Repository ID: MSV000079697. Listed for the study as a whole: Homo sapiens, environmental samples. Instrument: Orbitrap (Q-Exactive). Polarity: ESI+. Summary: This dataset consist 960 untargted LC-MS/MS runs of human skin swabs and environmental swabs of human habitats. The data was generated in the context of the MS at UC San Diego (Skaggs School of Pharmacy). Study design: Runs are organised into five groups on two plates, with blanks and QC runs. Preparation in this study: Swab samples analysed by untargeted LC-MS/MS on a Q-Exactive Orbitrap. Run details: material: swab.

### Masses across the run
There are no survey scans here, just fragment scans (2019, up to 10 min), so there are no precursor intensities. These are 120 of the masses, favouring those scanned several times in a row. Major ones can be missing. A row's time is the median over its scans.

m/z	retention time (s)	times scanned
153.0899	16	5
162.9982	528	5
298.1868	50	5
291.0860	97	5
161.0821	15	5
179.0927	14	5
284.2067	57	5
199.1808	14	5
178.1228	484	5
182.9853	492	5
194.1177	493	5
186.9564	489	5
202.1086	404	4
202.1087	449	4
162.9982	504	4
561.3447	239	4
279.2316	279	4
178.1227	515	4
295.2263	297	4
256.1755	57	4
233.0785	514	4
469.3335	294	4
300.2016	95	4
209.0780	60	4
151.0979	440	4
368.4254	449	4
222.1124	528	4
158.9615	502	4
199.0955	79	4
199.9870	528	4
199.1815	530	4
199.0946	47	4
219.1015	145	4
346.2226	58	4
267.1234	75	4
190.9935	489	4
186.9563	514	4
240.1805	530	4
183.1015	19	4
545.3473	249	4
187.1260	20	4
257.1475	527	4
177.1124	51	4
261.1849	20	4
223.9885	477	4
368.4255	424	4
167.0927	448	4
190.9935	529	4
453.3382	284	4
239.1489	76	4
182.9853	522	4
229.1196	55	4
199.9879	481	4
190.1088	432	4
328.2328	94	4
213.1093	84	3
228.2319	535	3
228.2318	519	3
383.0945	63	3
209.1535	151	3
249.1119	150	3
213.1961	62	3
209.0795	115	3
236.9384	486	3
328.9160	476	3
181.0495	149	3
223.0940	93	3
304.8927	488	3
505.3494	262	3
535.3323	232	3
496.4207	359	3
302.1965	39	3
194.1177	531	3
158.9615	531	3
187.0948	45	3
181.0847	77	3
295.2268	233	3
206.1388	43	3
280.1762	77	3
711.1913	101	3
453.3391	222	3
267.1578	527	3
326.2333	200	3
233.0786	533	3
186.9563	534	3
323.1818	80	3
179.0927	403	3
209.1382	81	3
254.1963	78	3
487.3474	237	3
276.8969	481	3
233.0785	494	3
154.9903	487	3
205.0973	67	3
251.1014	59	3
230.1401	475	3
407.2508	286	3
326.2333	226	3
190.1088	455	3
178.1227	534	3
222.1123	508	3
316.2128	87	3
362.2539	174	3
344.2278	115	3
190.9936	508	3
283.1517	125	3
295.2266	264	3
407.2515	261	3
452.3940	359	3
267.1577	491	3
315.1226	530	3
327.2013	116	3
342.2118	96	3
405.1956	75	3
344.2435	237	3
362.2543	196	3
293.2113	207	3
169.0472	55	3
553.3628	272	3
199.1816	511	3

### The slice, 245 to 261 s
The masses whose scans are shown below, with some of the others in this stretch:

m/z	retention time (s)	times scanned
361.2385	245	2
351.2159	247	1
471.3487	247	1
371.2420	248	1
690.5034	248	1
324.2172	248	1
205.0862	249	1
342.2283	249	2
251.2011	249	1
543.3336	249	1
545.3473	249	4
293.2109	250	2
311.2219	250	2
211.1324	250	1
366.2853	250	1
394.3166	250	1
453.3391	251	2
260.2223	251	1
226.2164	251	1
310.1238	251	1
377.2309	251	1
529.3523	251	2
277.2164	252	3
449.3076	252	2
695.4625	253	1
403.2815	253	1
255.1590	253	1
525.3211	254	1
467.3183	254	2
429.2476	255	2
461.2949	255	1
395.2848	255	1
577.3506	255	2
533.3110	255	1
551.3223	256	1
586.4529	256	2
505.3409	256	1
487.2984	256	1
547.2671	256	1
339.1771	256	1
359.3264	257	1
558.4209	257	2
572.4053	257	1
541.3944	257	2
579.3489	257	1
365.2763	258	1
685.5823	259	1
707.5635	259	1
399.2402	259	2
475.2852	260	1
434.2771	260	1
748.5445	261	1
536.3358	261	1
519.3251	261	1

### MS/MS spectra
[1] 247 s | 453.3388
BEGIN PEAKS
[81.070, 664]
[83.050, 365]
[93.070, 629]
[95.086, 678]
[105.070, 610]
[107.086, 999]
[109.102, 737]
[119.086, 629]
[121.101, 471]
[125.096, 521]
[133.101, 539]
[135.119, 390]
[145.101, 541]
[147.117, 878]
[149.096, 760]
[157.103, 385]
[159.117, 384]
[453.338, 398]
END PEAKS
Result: C30H45O3+; most likely C30H44O3 as [M+H]+. No structure assigned. Estimated probability 0.84. Likely class: Prenol lipids.
Peak formulas, by exact mass:
m/z 453.338 precursor
m/z 159.117 C12H15+
m/z 149.096 C10H13O+
m/z 147.117 C11H15+
m/z 145.101 C11H13+
m/z 125.096 C8H13O+
m/z 121.101 C9H13+
m/z 119.086 C9H11+
m/z 109.102 C8H13+
m/z 107.086 C8H11+
m/z 105.070 C8H9+
m/z 95.086 C7H11+
m/z 93.070 C7H9+
m/z 83.050 C5H7O+
m/z 81.070 C6H9+

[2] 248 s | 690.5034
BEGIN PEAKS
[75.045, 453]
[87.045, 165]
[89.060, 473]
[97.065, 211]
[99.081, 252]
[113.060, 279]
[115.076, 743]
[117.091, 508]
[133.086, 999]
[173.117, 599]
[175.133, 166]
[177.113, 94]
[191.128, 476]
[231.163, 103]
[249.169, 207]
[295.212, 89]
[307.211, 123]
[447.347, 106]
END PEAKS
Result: C33H72NO13+; most likely C33H68O13 as [M+NH4]+. No structure assigned. Estimated probability 0.82.
Peak formulas, by exact mass:
m/z 307.211 C15H31O6+
m/z 295.212 C14H31O6+
m/z 249.169 C12H25O5+
m/z 231.163 C15H21NO+•
m/z 191.128 C9H19O4+
m/z 177.113 C8H17O4+
m/z 175.133 C9H19O3+
m/z 173.117 C9H17O3+
m/z 117.091 C6H13O2+
m/z 115.076 C6H11O2+
m/z 113.060 C6H9O2+
m/z 99.081 C6H11O+
m/z 97.065 C6H9O+
m/z 89.060 C4H9O2+
m/z 87.045 C4H7O2+
m/z 75.045 C3H7O2+

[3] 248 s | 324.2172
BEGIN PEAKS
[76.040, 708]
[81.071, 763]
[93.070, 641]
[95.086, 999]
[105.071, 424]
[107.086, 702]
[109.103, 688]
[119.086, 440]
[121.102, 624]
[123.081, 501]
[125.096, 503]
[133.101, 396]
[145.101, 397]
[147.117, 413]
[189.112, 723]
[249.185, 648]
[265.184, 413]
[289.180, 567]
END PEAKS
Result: Ion formula C18H30NO4+; adduct and structure open. Estimated probability 0.92.
Peak formulas, by exact mass:
m/z 289.180 C18H25O3+
m/z 249.185 C16H25O2+
m/z 189.112 C9H17O4+
m/z 147.117 C11H15+
m/z 145.101 C11H13+
m/z 125.096 C8H13O+
m/z 123.081 C8H11O+
m/z 121.102 C9H13+
m/z 119.086 C9H11+
m/z 107.086 C8H11+
m/z 95.086 C7H11+
m/z 93.070 C7H9+
m/z 81.071 C6H9+
m/z 76.040 C2H6NO2+

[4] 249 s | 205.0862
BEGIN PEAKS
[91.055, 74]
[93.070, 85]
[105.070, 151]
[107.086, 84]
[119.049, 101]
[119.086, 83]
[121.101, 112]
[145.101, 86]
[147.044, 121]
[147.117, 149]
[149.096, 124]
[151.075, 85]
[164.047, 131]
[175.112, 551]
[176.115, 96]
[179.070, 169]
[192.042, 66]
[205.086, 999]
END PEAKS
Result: Ion formula C12H13O3+; adduct and structure open. Estimated probability 1.00.
Peak formulas, by exact mass:
m/z 205.086 precursor
m/z 179.070 C10H11O3+
m/z 164.047 C9H8O3+•
m/z 151.075 C9H11O2+
m/z 149.096 C10H13O+
m/z 147.044 C9H7O2+
m/z 121.101 C9H13+
m/z 119.086 C9H11+
m/z 119.049 C8H7O+
m/z 107.086 C8H11+
m/z 105.070 C8H9+
m/z 93.070 C7H9+
m/z 91.055 C7H7+

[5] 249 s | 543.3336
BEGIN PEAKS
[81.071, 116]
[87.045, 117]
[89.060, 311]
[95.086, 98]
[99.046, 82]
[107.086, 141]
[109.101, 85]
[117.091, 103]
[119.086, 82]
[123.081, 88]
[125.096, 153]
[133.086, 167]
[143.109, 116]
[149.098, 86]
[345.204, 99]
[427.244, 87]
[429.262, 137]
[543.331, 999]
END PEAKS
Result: Low-mass fragments fit 125.096 C8H13O+, 123.081 C8H11O+, 119.086 C9H11+, 117.091 C6H13O2+, 109.101 C8H13+, 107.086 C8H11+, 95.086 C7H11+, 89.060 C4H9O2+, 87.045 C4H7O2+, 81.071 C6H9+. Commonly read as 89.060 (polyethylene glycol unit), though other structures fit.

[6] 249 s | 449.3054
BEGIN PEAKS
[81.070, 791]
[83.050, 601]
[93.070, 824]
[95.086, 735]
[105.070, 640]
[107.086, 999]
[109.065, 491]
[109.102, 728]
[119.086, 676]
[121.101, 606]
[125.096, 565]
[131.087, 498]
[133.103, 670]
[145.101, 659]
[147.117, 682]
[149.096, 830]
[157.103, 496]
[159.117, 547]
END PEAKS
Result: Formula only (level 4): ion C30H41O3+; adduct uncertain.
Peak formulas, by exact mass:
m/z 159.117 C12H15+
m/z 149.096 C10H13O+
m/z 147.117 C11H15+
m/z 145.101 C11H13+
m/z 125.096 C8H13O+
m/z 121.101 C9H13+
m/z 119.086 C9H11+
m/z 109.102 C8H13+
m/z 109.065 C7H9O+
m/z 107.086 C8H11+
m/z 105.070 C8H9+
m/z 95.086 C7H11+
m/z 93.070 C7H9+
m/z 83.050 C5H7O+
m/z 81.070 C6H9+

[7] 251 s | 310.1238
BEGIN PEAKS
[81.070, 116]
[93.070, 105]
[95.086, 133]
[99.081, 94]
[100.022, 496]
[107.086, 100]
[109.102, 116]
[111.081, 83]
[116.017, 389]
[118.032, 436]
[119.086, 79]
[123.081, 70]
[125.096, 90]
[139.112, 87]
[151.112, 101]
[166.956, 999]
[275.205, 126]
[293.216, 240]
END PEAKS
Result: Low-mass fragments fit 151.112 C10H15O+, 125.096 C8H13O+, 123.081 C8H11O+, 119.086 C9H11+, 111.081 C7H11O+, 109.102 C8H13+, 107.086 C8H11+, 99.081 C6H11O+, 95.086 C7H11+, 93.070 C7H9+, 81.070 C6H9+.

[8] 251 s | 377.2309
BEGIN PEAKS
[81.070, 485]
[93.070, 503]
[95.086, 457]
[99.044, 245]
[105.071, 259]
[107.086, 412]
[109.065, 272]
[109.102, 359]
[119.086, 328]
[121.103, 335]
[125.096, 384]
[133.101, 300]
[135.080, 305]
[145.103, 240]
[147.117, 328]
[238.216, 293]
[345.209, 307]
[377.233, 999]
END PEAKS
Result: Tentative composition C22H33O5+. A better scan would help confirm this. Estimated probability 0.84.
Peak formulas, by exact mass:
m/z 377.233 precursor
m/z 147.117 C11H15+
m/z 135.080 C9H11O+
m/z 125.096 C8H13O+
m/z 119.086 C9H11+
m/z 109.102 C8H13+
m/z 109.065 C7H9O+
m/z 107.086 C8H11+
m/z 99.044 C5H7O2+
m/z 95.086 C7H11+
m/z 93.070 C7H9+
m/z 81.070 C6H9+

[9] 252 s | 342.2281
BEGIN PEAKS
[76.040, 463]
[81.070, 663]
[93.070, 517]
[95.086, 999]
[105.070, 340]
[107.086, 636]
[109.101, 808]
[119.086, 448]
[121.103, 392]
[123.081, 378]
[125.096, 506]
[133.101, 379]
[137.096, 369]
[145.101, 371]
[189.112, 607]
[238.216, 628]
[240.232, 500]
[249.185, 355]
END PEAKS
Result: Tentative composition C18H32NO5+. Estimated probability 0.74.
Peak formulas, by exact mass:
m/z 249.185 C16H25O2+
m/z 240.232 C15H30NO+
m/z 238.216 C15H28NO+
m/z 189.112 C9H17O4+
m/z 145.101 C11H13+
m/z 137.096 C9H13O+
m/z 125.096 C8H13O+
m/z 123.081 C8H11O+
m/z 119.086 C9H11+
m/z 109.101 C8H13+
m/z 107.086 C8H11+
m/z 105.070 C8H9+
m/z 95.086 C7H11+
m/z 93.070 C7H9+
m/z 81.070 C6H9+
m/z 76.040 C2H6NO2+

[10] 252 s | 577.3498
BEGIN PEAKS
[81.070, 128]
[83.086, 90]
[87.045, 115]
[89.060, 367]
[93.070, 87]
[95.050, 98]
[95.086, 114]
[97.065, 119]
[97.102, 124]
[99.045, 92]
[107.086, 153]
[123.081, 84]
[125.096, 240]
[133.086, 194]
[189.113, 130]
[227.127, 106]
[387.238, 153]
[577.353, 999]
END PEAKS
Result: Tentative formulas, best first: C29H54O9P+ 0.40. Low-mass fragments fit 125.096 C8H13O+, 123.081 C8H11O+, 107.086 C8H11+, 99.045 C5H7O2+, 97.102 C7H13+, 97.065 C6H9O+, 95.086 C7H11+, 95.050 C6H7O+, 93.070 C7H9+, 89.060 C4H9O2+, 87.045 C4H7O2+, 83.086 C6H11+, 81.070 C6H9+. Commonly read as 89.060 (polyethylene glycol unit), though other structures fit.

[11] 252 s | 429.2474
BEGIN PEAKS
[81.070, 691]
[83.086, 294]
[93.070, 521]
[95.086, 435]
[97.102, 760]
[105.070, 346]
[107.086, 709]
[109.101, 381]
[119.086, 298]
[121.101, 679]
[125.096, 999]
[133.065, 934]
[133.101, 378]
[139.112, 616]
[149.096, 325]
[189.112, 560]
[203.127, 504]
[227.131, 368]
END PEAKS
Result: Ion formula C22H37O8+; adduct and structure open. A better scan would help confirm this. Estimated probability 0.92.
Peak formulas, by exact mass:
m/z 203.127 C10H19O4+
m/z 189.112 C9H17O4+
m/z 149.096 C10H13O+
m/z 139.112 C9H15O+
m/z 133.065 C9H9O+
m/z 125.096 C8H13O+
m/z 121.101 C9H13+
m/z 119.086 C9H11+
m/z 109.101 C8H13+
m/z 107.086 C8H11+
m/z 105.070 C8H9+
m/z 97.102 C7H13+
m/z 95.086 C7H11+
m/z 93.070 C7H9+
m/z 83.086 C6H11+
m/z 81.070 C6H9+

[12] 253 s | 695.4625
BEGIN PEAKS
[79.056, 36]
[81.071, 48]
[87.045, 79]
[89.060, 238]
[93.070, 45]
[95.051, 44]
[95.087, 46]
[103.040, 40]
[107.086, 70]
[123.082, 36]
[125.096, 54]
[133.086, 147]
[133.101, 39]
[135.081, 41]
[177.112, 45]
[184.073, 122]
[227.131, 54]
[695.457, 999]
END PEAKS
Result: Low-mass fragments fit 135.081 C9H11O+, 125.096 C8H13O+, 107.086 C8H11+, 103.040 C4H7O3+, 93.070 C7H9+, 89.060 C4H9O2+, 87.045 C4H7O2+. Commonly read as 89.060 (polyethylene glycol unit), though other structures fit.

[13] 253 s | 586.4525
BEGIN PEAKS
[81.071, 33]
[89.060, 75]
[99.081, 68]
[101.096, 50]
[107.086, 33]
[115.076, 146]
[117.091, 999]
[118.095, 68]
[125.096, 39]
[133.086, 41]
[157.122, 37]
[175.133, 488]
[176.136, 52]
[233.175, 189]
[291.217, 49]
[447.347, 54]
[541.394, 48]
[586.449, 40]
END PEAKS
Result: C29H64NO10+; most likely C29H60O10 as [M+NH4]+. No structure assigned. Estimated probability 0.81. Likely class: Organooxygen compounds. A better scan would help confirm this.
Candidates for C29H60O10 [M+NH4]+, with the chance of each:
CCOCC(C)OCC(C)OCC(C)OCC(C)OCC(C)OCC(C)OCC(C)OCC(C)OCC(C)O (0.28)
CCOC(C)COC(C)COC(C)COC(C)COC(C)COC(C)COC(C)COC(C)COC(C)CO (0.22)
something else (0.50)
Peak formulas, by exact mass:
m/z 586.449 precursor
m/z 541.394 C27H57O10+
m/z 291.217 C15H31O5+
m/z 233.175 C12H25O4+
m/z 175.133 C9H19O3+
m/z 117.091 C6H13O2+
m/z 115.076 C6H11O2+
m/z 101.096 C6H13O+
m/z 99.081 C6H11O+
m/z 89.060 C4H9O2+

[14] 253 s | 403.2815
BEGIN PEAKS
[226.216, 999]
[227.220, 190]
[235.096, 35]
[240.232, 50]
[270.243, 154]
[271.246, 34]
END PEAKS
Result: Tentative composition C20H39N2O6+. Estimated probability 0.67. Likely class: Carboxylic acids and derivatives.
Candidates for C20H38N2O6 [M+H]+, with the chance of each:
CCCCCCCCCCCC(=O)N(CCO)CCN(CC(=O)O)CC(=O)O (0.28)
CCCCCCCCCCCC(=O)NCCN(CCOCC(=O)O)CC(=O)O (0.10)
something else (0.62)
Peak formulas, by exact mass:
m/z 270.243 C16H32NO2+
m/z 240.232 C15H30NO+
m/z 226.216 C14H28NO+

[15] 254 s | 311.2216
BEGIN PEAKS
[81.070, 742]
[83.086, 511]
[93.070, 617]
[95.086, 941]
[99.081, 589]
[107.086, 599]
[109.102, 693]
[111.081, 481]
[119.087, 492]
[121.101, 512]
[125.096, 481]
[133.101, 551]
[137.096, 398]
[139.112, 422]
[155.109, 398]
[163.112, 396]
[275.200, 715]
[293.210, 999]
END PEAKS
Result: Ion formula C18H31O4+; adduct and structure open. Estimated probability 1.00.
Peak formulas, by exact mass:
m/z 275.200 C18H27O2+
m/z 163.112 C11H15O+
m/z 139.112 C9H15O+
m/z 137.096 C9H13O+
m/z 125.096 C8H13O+
m/z 121.101 C9H13+
m/z 111.081 C7H11O+
m/z 109.102 C8H13+
m/z 107.086 C8H11+
m/z 99.081 C6H11O+
m/z 95.086 C7H11+
m/z 93.070 C7H9+
m/z 83.086 C6H11+
m/z 81.070 C6H9+

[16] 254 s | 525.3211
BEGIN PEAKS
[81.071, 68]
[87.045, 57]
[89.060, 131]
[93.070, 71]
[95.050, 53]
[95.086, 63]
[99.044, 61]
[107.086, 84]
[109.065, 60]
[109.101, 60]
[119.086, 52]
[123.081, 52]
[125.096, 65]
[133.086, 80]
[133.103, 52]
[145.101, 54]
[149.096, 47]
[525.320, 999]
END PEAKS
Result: Tentative composition C30H46NaO6+. This ion alone may not settle the call. Estimated probability 0.59.
Peak formulas, by exact mass:
m/z 525.320 precursor
m/z 149.096 C10H13O+
m/z 145.101 C11H13+
m/z 125.096 C8H13O+
m/z 123.081 C8H11O+
m/z 119.086 C9H11+
m/z 109.101 C8H13+
m/z 109.065 C7H9O+
m/z 107.086 C8H11+
m/z 99.044 C5H7O2+
m/z 95.086 C7H11+
m/z 95.050 C6H7O+
m/z 93.070 C7H9+
m/z 87.045 C4H7O2+

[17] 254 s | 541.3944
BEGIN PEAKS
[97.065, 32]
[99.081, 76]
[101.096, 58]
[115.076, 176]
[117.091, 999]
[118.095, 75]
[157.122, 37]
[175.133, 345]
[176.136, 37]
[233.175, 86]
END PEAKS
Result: Tentatively PPG (9), CC(O)COC(C)COC(C)COC(C)COC(C)COC(C)COC(C)COC(C)COC(C)CO (C27H56O10, [M+H]+). Estimated probability 0.67. Likely class: Organooxygen compounds.
Candidates for C27H56O10 [M+H]+, with the chance of each:
PPG (9), CC(O)COC(C)COC(C)COC(C)COC(C)COC(C)COC(C)COC(C)COC(C)CO (0.67)
something else (0.33)
Peak formulas, by exact mass:
m/z 233.175 C12H25O4+
m/z 175.133 C9H19O3+
m/z 117.091 C6H13O2+
m/z 115.076 C6H11O2+
m/z 101.096 C6H13O+
m/z 99.081 C6H11O+

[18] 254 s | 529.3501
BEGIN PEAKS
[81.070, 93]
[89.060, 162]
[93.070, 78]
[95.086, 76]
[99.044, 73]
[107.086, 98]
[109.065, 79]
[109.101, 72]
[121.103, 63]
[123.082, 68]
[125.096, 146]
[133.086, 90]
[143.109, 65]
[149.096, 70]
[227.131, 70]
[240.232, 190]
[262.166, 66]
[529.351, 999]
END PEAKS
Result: Low-mass fragments fit 149.096 C10H13O+, 125.096 C8H13O+, 109.101 C8H13+, 109.065 C7H9O+, 107.086 C8H11+, 99.044 C5H7O2+, 95.086 C7H11+, 93.070 C7H9+, 89.060 C4H9O2+, 81.070 C6H9+. Commonly read as 89.060 (polyethylene glycol unit), though other structures fit.

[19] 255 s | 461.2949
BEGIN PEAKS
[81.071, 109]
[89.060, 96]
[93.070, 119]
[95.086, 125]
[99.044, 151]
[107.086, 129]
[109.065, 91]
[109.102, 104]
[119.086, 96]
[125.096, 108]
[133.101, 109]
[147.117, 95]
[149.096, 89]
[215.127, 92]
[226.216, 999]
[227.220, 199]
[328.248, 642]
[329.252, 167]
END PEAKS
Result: Low-mass fragments fit 149.096 C10H13O+, 147.117 C11H15+, 125.096 C8H13O+, 119.086 C9H11+, 109.102 C8H13+, 109.065 C7H9O+, 107.086 C8H11+, 99.044 C5H7O2+, 95.086 C7H11+, 93.070 C7H9+, 89.060 C4H9O2+, 81.071 C6H9+.

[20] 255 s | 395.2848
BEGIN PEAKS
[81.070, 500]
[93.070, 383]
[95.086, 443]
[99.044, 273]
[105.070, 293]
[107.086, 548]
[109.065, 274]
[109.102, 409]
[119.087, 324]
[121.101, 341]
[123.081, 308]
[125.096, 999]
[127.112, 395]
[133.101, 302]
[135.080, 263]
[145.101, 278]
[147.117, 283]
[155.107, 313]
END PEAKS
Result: Low-mass fragments fit 155.107 C9H15O2+, 147.117 C11H15+, 145.101 C11H13+, 135.080 C9H11O+, 127.112 C8H15O+, 125.096 C8H13O+, 123.081 C8H11O+, 121.101 C9H13+, 109.102 C8H13+, 109.065 C7H9O+, 107.086 C8H11+, 105.070 C8H9+, 99.044 C5H7O2+, 95.086 C7H11+, 93.070 C7H9+, 81.070 C6H9+.

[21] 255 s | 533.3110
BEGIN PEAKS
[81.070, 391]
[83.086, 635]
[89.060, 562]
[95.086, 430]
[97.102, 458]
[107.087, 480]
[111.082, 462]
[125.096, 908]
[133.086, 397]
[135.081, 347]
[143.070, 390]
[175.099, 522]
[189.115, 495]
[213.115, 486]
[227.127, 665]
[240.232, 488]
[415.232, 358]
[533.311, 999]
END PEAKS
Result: Low-mass fragments fit 143.070 C7H11O3+, 135.081 C9H11O+, 125.096 C8H13O+, 97.102 C7H13+, 95.086 C7H11+, 89.060 C4H9O2+, 83.086 C6H11+, 81.070 C6H9+. Commonly read as 89.060 (polyethylene glycol unit), though other structures fit.

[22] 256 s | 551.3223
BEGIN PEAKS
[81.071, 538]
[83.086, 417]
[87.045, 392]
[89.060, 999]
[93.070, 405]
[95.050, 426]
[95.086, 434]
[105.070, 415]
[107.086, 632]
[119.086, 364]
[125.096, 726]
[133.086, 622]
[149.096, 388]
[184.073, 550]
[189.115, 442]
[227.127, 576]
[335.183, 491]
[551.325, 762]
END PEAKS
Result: Low-mass fragments fit 125.096 C8H13O+, 119.086 C9H11+, 107.086 C8H11+, 105.070 C8H9+, 95.086 C7H11+, 95.050 C6H7O+, 93.070 C7H9+, 89.060 C4H9O2+, 87.045 C4H7O2+, 83.086 C6H11+, 81.071 C6H9+. Commonly read as 89.060 (polyethylene glycol unit), though other structures fit.

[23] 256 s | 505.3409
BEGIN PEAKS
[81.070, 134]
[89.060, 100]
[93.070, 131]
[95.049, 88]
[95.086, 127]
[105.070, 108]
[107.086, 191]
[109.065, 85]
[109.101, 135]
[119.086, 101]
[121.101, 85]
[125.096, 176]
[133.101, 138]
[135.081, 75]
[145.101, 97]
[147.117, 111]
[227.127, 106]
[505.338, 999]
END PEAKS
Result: Low-mass fragments fit 147.117 C11H15+, 145.101 C11H13+, 135.081 C9H11O+, 125.096 C8H13O+, 121.101 C9H13+, 119.086 C9H11+, 109.101 C8H13+, 109.065 C7H9O+, 107.086 C8H11+, 105.070 C8H9+, 95.086 C7H11+, 95.049 C6H7O+, 93.070 C7H9+, 89.060 C4H9O2+, 81.070 C6H9+. Commonly read as 89.060 (polyethylene glycol unit), though other structures fit.

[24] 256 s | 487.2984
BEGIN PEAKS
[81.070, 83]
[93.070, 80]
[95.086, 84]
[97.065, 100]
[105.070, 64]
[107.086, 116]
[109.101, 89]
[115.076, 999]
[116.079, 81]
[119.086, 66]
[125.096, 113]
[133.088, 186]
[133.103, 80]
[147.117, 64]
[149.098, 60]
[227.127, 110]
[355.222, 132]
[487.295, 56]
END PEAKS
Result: Low-mass fragments fit 147.117 C11H15+, 125.096 C8H13O+, 119.086 C9H11+, 115.076 C6H11O2+, 109.101 C8H13+, 107.086 C8H11+, 105.070 C8H9+, 97.065 C6H9O+, 95.086 C7H11+, 93.070 C7H9+, 81.070 C6H9+.

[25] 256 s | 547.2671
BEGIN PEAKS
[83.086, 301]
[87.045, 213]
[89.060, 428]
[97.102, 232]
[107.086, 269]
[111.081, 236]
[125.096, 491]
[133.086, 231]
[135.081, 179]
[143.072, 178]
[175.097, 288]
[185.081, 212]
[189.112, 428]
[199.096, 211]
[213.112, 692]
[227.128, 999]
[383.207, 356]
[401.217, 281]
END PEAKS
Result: Low-mass fragments fit 135.081 C9H11O+, 125.096 C8H13O+, 111.081 C7H11O+, 107.086 C8H11+, 97.102 C7H13+, 89.060 C4H9O2+, 87.045 C4H7O2+, 83.086 C6H11+. Commonly read as 89.060 (polyethylene glycol unit), though other structures fit.

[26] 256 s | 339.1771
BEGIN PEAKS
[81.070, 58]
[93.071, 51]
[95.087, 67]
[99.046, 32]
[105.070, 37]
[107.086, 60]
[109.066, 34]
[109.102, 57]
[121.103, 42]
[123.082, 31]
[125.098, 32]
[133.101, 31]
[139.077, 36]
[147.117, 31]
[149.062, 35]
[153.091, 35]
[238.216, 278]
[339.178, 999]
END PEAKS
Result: Tentative composition C16H28NaO6+. This ion alone may not settle the call.

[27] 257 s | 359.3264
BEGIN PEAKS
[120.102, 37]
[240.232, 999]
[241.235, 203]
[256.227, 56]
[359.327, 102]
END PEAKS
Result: Likely CCCCCCCCCCCC(=O)NCCC[N+](C)(C)CC(O)CO or a close isomer (C20H43N2O3, [M]+). Estimated probability 0.74. Likely class: Fatty Acyls.
Peak formulas, by exact mass:
m/z 359.327 precursor
m/z 256.227 C15H30NO2+
m/z 240.232 C15H30NO+

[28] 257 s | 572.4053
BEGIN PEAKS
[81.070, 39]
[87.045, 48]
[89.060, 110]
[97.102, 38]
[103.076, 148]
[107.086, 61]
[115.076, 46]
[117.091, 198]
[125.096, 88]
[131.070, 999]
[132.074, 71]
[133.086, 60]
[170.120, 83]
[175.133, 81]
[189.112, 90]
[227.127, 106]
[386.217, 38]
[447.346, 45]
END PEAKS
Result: Tentative formulas, best first: C33H54N3O5+ 0.37. Low-mass fragments fit 131.070 C6H11O3+, 125.096 C8H13O+, 117.091 C6H13O2+, 107.086 C8H11+, 103.076 C5H11O2+, 89.060 C4H9O2+.

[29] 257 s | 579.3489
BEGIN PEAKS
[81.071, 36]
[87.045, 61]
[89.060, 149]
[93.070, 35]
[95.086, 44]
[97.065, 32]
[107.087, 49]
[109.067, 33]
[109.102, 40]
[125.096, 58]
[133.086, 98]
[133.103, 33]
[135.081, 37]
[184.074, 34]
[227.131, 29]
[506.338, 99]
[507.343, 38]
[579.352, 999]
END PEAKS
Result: Comes out with scan 17, and together they fit one molecule, C27H56O10, as [M+H]+ there and [M+K]+ here. Going by this scan only: Tentative composition C30H52NaO9+. This ion alone may not settle the call.

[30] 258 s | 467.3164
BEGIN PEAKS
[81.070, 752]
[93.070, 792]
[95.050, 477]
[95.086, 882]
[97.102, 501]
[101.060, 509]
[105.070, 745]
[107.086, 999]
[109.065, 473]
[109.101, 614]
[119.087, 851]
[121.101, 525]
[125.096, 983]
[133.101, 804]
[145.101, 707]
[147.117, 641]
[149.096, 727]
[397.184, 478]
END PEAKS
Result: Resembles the [M+H-H2O]+ spectrum of enoxolone (CC1(C(=O)O)CCC2(C)CCC3(C)C(=CC(=O)C4C5(C)CCC(O)C(C)(C)C5CCC43C)C2C1, m/z 453.3363); the precursor differs by +O -H2. That gives C30H43O4+. Treat the relationship as a lead only.
Peak formulas, by exact mass:
m/z 149.096 C10H13O+
m/z 147.117 C11H15+
m/z 145.101 C11H13+
m/z 121.101 C9H13+
m/z 109.101 C8H13+
m/z 109.065 C7H9O+
m/z 107.086 C8H11+
m/z 105.070 C8H9+
m/z 95.086 C7H11+
m/z 95.050 C6H7O+
m/z 93.070 C7H9+
m/z 81.070 C6H9+

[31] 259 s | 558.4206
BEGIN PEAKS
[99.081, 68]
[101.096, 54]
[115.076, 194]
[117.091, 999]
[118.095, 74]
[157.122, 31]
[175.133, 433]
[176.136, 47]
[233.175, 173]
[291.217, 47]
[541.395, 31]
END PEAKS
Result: Comes out with scan 17, and the two masses fit one molecule, C27H56O10, as [M+H]+ there and [M+NH4]+ here. Tentatively PPG (9), CC(O)COC(C)COC(C)COC(C)COC(C)COC(C)COC(C)COC(C)COC(C)CO (C27H56O10, [M+NH4]+). Estimated probability 0.67.
Candidates for C27H56O10 [M+NH4]+, with the chance of each:
PPG (9), CC(O)COC(C)COC(C)COC(C)COC(C)COC(C)COC(C)COC(C)COC(C)CO (0.67)
something else (0.33)
Peak formulas, by exact mass:
m/z 291.217 C15H31O5+
m/z 233.175 C12H25O4+
m/z 175.133 C9H19O3+
m/z 117.091 C6H13O2+
m/z 115.076 C6H11O2+
m/z 101.096 C6H13O+
m/z 99.081 C6H11O+

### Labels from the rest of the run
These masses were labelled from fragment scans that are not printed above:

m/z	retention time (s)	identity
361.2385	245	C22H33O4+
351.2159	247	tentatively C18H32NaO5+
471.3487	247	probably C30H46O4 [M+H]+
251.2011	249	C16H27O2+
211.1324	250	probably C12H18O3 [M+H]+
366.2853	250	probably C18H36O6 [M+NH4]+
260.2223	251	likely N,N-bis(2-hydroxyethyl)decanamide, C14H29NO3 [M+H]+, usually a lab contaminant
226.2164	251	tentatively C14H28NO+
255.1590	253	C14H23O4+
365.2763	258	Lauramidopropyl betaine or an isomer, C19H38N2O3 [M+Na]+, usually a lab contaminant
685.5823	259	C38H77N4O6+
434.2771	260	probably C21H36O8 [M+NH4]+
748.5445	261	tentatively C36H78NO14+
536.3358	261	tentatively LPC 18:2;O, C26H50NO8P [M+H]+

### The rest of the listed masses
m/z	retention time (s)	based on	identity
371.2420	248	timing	probably [M+Na]+ of the molecule that gives 366.2853 (C18H36O6)
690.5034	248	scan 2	probably C33H68O13 [M+NH4]+
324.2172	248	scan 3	C18H30NO4+
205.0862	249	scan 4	C12H13O3+
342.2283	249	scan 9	tentatively C18H32NO5+
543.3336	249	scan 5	not assigned
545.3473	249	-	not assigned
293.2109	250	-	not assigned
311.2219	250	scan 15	C18H31O4+
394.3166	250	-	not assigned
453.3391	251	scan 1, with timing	probably [M+H-H2O]+ of the molecule that gives 471.3487 (C30H46O4)
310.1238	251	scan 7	not assigned
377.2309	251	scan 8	tentatively C22H33O5+
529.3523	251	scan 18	not assigned
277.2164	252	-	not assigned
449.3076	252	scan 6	C30H41O3+
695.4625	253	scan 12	not assigned
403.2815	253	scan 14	tentatively C20H39N2O6+
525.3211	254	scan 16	tentatively C30H46NaO6+
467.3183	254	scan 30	C30H43O4+
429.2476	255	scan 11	probably C22H37O8+
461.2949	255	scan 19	not assigned
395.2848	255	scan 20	not assigned
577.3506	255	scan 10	not assigned
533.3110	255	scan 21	not assigned
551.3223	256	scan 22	not assigned
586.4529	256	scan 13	probably C29H60O10 [M+NH4]+
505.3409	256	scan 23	not assigned
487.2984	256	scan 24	not assigned
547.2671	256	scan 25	not assigned
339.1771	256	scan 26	tentatively C16H28NaO6+
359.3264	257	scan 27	likely CCCCCCCCCCCC(=O)NCCC[N+](C)(C)CC(O)CO or an isomer, C20H43N2O3 [M]+, usually a lab contaminant
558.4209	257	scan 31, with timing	probably [M+NH4]+ of the molecule that gives 541.3944 (tentatively PPG (9)), usually a lab contaminant
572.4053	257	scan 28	not assigned
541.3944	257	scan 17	tentatively PPG (9), C27H56O10 [M+H]+, usually a lab contaminant
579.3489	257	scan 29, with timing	tentatively C30H52NaO9+, though it may just be [M+K]+ of the molecule that gives 541.3944 (tentatively PPG (9)), usually a lab contaminant
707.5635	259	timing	probably [2M+Na]+ of the molecule that gives 365.2763 (Lauramidopropyl betaine or an isomer), usually a lab contaminant
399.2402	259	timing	probably [M+H-H2O]+ of the molecule that gives 434.2771 (C21H36O8)
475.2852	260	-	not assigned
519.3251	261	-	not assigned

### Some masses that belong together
- At 247 s, 2 masses probably come from one molecule, C30H46O4: 471.3487 [M+H]+ and 453.3391 [M+H-H2O]+.
- At 250 s, 2 masses probably come from one molecule, C18H36O6: 366.2853 [M+NH4]+ and 371.2420 [M+Na]+.
- At 257 s, 2 masses probably come from one molecule, tentatively PPG (9) (C27H56O10), usually a lab contaminant: 541.3944 [M+H]+ and 558.4209 [M+NH4]+.
- At 258 s, 2 masses probably come from one molecule, Lauramidopropyl betaine or an isomer (C19H38N2O3), usually a lab contaminant: 365.2763 [M+Na]+ and 707.5635 [2M+Na]+.
- At 260 s, 2 masses probably come from one molecule, C21H36O8: 434.2771 [M+NH4]+ and 399.2402 [M+H-H2O]+.